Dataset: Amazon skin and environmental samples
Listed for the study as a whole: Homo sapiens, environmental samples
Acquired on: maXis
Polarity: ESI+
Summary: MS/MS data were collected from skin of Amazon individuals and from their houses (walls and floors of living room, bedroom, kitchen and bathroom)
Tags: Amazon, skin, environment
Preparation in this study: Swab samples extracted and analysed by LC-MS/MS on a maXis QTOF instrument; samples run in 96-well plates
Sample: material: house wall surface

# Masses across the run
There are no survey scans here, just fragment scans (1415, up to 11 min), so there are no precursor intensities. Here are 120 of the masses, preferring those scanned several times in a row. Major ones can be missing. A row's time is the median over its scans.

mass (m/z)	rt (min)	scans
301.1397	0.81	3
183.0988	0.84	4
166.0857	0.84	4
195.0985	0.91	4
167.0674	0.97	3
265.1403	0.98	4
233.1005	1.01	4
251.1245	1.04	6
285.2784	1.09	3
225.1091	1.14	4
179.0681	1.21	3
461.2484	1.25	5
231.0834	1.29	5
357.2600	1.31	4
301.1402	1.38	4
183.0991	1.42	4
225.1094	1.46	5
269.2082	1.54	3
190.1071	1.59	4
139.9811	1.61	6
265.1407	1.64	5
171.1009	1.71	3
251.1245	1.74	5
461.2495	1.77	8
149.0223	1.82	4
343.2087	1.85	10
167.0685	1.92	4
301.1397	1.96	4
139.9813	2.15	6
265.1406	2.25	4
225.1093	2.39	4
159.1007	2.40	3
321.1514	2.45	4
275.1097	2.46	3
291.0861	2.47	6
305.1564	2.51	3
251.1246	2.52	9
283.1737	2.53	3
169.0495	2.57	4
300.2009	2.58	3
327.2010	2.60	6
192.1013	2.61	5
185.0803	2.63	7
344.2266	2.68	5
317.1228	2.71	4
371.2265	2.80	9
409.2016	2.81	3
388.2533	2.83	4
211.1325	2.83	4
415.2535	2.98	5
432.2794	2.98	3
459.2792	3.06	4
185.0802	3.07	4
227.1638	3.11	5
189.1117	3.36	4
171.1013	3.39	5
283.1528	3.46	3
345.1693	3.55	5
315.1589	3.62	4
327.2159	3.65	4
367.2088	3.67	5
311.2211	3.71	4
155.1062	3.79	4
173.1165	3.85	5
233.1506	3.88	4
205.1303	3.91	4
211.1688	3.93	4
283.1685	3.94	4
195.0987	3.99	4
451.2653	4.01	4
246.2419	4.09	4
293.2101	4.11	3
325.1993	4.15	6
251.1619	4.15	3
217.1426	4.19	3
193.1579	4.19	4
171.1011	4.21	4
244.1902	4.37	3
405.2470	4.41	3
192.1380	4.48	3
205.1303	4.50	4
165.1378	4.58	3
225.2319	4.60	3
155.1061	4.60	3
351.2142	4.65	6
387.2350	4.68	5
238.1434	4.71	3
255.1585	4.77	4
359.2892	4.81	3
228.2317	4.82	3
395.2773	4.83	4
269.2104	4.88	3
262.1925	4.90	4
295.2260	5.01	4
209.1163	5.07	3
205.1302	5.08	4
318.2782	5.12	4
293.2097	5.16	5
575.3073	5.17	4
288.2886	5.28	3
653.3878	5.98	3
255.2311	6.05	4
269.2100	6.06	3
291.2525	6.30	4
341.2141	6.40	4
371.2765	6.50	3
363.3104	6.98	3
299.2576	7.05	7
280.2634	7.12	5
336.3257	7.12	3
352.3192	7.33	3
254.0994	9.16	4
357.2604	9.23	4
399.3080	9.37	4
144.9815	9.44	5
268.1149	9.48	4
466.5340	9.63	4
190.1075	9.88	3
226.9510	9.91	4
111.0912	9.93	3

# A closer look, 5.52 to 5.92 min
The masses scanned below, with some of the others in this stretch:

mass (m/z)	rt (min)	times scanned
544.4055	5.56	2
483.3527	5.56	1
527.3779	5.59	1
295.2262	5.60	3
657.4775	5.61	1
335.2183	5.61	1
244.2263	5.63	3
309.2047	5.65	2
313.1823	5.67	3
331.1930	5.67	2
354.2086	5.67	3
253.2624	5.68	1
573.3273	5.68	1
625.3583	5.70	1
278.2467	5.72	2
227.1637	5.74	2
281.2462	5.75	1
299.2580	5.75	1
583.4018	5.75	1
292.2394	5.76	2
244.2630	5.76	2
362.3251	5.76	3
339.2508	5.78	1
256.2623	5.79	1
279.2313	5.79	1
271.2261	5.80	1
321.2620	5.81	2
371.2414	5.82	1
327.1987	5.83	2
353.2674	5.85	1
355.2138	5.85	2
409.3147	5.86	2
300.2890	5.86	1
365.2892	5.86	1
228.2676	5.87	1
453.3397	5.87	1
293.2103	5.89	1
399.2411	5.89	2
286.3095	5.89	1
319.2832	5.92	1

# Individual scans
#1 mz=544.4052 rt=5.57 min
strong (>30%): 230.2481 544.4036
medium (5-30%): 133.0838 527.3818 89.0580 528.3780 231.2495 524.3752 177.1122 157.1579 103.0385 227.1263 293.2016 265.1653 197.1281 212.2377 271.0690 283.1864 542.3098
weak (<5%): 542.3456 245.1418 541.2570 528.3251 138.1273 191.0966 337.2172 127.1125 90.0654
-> Tentative composition C26H58NO10+. This spectrum alone may not be enough to confirm it. Estimated probability 0.63.
Peak formulas, by exact mass:
- 544.4036 precursor
- 527.3818 C26H55O10+ loss of NH3
- 265.1653 C12H25O6+
- 230.2481 C14H32NO+
- 227.1263 C12H19O4+
- 212.2377 C14H30N+
- 177.1122 C8H17O4+
- 157.1579 C10H21O+
- 127.1125 C8H15O+
- 103.0385 C4H7O3+

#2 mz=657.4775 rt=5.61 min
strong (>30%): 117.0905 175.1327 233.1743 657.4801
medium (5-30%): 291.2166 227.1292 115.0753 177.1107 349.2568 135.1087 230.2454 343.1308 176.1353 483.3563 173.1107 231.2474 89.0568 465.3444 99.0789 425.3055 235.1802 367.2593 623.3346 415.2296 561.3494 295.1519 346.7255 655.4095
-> [M+H]+ of C33H68O12, probably PPG (11), CC(O)COC(C)COC(C)COC(C)COC(C)COC(C)COC(C)COC(C)COC(C)COC(C)COC(C)CO. Estimated probability 0.85. Likely class: Organooxygen compounds.
Chance of each structure for C33H68O12 [M+H]+:
- PPG (11), CC(O)COC(C)COC(C)COC(C)COC(C)COC(C)COC(C)COC(C)COC(C)COC(C)COC(C)CO: 0.85
- not listed: 0.15
Peak formulas, by exact mass:
- 657.4801 precursor
- 465.3444 C24H49O8+
- 349.2568 C18H37O6+
- 291.2166 C15H31O5+
- 233.1743 C12H25O4+
- 227.1292 C12H19O4+
- 175.1327 C9H19O3+
- 117.0905 C6H13O2+
- 115.0753 C6H11O2+

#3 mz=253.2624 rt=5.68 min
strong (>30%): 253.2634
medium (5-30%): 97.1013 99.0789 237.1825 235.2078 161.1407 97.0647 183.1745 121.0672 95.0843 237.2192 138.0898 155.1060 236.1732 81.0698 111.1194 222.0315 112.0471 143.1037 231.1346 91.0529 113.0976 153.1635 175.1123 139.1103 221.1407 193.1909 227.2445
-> Low-mass fragments fit 153.1635 C11H21+, 97.1013 C7H13+, 81.0698 C6H9+.

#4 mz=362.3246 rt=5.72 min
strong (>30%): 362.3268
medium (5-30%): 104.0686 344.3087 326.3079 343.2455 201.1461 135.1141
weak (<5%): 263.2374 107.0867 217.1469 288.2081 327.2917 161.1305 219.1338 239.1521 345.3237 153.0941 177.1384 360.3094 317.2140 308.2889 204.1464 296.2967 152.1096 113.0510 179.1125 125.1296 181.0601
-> Tentative composition C20H44NO4+. This scan alone may not settle the call.

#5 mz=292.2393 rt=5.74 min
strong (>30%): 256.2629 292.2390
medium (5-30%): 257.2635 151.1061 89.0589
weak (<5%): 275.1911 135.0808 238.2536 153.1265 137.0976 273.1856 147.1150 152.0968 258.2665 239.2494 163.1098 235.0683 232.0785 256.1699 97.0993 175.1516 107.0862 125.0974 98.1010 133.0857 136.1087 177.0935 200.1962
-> Losses from the precursor: HCl to 256.2629. Low-mass fragments fit 89.0589 C4H9O2+.

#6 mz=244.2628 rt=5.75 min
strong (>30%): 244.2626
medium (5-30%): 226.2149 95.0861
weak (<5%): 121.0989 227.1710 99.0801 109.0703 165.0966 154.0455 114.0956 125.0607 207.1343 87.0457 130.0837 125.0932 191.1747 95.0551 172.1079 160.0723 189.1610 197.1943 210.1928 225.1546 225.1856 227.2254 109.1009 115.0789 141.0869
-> Unassigned.

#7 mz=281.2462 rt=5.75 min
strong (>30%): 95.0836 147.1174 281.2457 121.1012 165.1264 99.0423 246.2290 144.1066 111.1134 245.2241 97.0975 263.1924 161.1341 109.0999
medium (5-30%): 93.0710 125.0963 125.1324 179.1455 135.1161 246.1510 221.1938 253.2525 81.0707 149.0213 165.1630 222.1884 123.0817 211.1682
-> Tentative composition C18H33O2+. Some main peaks are unassigned, so the spectrum may be mixed.

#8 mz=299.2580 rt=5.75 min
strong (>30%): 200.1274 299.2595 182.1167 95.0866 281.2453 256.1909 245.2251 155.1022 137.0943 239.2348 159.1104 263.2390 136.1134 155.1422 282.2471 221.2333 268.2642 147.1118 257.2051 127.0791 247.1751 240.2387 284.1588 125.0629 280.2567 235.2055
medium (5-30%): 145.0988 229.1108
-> Ion formula C18H35O3+; adduct and structure open. Some main peaks are unassigned, so the spectrum may be mixed.

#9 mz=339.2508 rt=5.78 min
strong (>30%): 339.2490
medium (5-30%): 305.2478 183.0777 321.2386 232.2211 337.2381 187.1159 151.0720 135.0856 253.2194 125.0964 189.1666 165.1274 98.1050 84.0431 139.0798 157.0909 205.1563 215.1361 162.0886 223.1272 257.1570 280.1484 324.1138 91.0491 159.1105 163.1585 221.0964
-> Tentative composition C18H36NaO4+. This scan alone may not settle the call.

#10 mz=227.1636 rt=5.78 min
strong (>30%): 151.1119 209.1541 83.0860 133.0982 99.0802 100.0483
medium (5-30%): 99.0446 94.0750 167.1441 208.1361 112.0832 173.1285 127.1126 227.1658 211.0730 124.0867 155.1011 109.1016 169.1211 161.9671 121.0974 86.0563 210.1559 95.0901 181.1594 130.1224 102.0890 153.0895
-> Ion formula C13H23O3+; adduct and structure open.

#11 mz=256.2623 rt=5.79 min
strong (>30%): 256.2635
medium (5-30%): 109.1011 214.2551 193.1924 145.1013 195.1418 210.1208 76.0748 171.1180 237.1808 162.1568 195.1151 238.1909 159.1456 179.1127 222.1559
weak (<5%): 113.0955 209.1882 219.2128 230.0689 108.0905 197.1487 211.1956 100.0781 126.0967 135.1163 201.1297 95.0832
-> Low-mass fragments fit 76.0748 C3H10NO+.

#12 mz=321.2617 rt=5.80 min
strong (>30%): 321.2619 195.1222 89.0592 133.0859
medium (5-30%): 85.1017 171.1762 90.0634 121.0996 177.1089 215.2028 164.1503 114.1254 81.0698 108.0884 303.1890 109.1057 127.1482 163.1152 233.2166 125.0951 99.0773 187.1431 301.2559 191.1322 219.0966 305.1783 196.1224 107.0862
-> Tentative composition C17H37O5+. This scan alone may not settle the call.

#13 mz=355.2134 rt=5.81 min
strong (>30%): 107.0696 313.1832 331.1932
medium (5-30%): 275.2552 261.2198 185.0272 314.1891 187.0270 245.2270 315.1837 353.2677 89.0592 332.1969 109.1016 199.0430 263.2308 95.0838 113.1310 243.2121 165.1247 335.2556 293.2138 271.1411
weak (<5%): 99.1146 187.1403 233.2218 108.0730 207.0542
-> [M+H]+ of C16H34O6S; a weak lead is 2-(2-dodecoxyethoxy)ethyl hydrogen sulfate, CCCCCCCCCCCCOCCOCCOS(=O)(=O)O or something close to it. Some main peaks are unassigned, so the spectrum may be mixed.

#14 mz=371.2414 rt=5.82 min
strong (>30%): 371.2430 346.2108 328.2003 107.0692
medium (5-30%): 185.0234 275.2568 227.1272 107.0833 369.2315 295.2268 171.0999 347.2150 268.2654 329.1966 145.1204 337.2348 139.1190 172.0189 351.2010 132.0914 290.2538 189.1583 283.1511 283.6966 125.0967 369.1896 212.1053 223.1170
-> Tentative composition C20H35O6+. This scan alone may not settle the call. Some main peaks are unassigned, so the spectrum may be mixed.

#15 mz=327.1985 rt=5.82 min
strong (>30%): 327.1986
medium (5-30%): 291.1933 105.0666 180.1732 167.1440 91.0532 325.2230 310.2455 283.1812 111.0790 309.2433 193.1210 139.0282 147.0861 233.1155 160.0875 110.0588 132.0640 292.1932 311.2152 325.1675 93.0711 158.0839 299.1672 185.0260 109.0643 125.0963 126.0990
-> Tentative composition C18H31O3S+. This scan alone may not settle the call.

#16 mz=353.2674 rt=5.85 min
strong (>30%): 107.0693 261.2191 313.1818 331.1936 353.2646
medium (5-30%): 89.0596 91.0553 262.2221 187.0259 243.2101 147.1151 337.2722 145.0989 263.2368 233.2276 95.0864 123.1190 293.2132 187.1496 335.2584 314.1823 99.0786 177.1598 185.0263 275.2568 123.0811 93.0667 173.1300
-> A weak lead: MG 18:3, C21H36O4, [M+H]+.

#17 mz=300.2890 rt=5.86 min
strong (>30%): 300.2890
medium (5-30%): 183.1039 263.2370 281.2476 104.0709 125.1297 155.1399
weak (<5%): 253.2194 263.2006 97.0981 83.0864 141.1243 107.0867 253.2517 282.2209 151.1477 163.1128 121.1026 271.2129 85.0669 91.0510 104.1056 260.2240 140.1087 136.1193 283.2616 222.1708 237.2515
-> Tentative composition C18H38NO2+. This scan alone may not settle the call.

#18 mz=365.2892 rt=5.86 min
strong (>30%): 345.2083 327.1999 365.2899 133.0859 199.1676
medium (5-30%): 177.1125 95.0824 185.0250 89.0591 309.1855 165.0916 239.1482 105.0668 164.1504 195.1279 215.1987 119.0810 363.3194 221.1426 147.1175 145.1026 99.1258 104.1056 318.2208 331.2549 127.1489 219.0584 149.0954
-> Tentative composition C19H41O6+. This scan alone may not settle the call. Some main peaks are unassigned, so the spectrum may be mixed.

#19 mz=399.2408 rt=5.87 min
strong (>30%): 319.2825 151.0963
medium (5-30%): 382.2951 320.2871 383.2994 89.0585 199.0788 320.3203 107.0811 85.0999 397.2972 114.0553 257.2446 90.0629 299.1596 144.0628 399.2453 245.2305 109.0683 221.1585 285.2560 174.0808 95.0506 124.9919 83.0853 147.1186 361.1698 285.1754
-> [M+H]+ of C18H38O7S; a weak lead is 2-[2-(2-dodecoxyethoxy)ethoxy]ethyl hydrogen sulfate, CCCCCCCCCCCCOCCOCCOCCOS(=O)(=O)O or something close to it. Estimated probability 0.69.
Peak formulas, by exact mass:
- 399.2453 precursor
- 319.2825 C18H39O4+ loss of SO3
- 245.2305 C15H33S+
- 199.0788 C10H15O2S+
- 151.0963 C6H15O4+
- 83.0853 C6H11+

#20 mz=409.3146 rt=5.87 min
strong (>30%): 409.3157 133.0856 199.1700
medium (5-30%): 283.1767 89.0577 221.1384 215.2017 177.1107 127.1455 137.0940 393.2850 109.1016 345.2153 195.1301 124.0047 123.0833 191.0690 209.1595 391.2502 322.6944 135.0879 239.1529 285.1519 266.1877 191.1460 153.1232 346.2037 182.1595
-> Tentative formulas, best first: C21H45O7+ 0.17. Low-mass fragments fit 109.1016 C8H13+.

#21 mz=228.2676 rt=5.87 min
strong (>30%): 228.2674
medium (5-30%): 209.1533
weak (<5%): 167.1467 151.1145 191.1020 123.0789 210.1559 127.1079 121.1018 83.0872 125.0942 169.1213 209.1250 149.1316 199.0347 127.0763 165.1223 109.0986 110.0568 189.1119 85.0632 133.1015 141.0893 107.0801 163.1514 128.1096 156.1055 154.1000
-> Not annotated.

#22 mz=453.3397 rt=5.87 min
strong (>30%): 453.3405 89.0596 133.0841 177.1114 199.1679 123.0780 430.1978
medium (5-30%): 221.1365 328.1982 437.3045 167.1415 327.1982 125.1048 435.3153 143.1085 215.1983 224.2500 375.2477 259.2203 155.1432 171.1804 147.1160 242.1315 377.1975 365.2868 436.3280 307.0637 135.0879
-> Tentative composition C23H49O8+. This scan alone may not settle the call.

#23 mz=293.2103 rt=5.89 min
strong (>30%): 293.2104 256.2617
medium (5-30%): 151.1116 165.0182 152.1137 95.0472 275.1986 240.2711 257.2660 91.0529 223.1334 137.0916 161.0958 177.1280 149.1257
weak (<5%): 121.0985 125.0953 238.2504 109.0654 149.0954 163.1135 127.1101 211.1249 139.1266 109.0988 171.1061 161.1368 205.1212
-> Ion formula C18H29O3+; adduct and structure open. This scan alone may not settle the call.

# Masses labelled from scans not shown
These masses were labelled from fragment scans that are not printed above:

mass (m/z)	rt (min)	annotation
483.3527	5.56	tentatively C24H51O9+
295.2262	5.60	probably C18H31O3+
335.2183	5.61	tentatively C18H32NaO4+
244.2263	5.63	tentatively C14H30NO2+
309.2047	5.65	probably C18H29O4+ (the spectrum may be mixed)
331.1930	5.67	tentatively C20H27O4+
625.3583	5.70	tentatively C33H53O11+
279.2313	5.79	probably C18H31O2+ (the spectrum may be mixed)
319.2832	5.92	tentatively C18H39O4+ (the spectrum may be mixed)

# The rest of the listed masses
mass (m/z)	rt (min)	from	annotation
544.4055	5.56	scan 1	tentatively C26H58NO10+
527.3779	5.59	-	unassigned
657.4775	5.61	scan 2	likely PPG (11), C33H68O12 [M+H]+, usually a lab contaminant
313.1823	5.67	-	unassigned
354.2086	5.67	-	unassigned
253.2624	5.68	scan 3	unassigned
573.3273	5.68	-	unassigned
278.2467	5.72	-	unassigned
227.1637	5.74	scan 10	probably C13H23O3+
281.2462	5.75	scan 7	tentatively C18H33O2+ (the spectrum may be mixed)
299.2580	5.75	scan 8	probably C18H35O3+ (the spectrum may be mixed)
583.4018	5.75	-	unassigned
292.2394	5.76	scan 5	unassigned
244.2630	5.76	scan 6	unassigned
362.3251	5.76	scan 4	tentatively C20H44NO4+
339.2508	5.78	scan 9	tentatively C18H36NaO4+
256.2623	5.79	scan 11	unassigned
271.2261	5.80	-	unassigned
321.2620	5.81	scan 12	tentatively C17H37O5+
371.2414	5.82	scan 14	tentatively C20H35O6+ (the spectrum may be mixed)
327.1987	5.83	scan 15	tentatively C18H31O3S+
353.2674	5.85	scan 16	tentatively MG 18:3, C21H36O4 [M+H]+
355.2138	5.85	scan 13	tentatively 2-(2-dodecoxyethoxy)ethyl hydrogen sulfate or an isomer, C16H34O6S [M+H]+ (the spectrum may be mixed), usually a lab contaminant
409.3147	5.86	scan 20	unassigned
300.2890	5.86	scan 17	tentatively C18H38NO2+
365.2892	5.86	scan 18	tentatively C19H41O6+ (the spectrum may be mixed)
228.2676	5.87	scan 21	unassigned
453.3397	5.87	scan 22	tentatively C23H49O8+
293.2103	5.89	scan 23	probably C18H29O3+
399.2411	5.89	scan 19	tentatively 2-[2-(2-dodecoxyethoxy)ethoxy]ethyl hydrogen sulfate or an isomer, C18H38O7S [M+H]+, usually a lab contaminant
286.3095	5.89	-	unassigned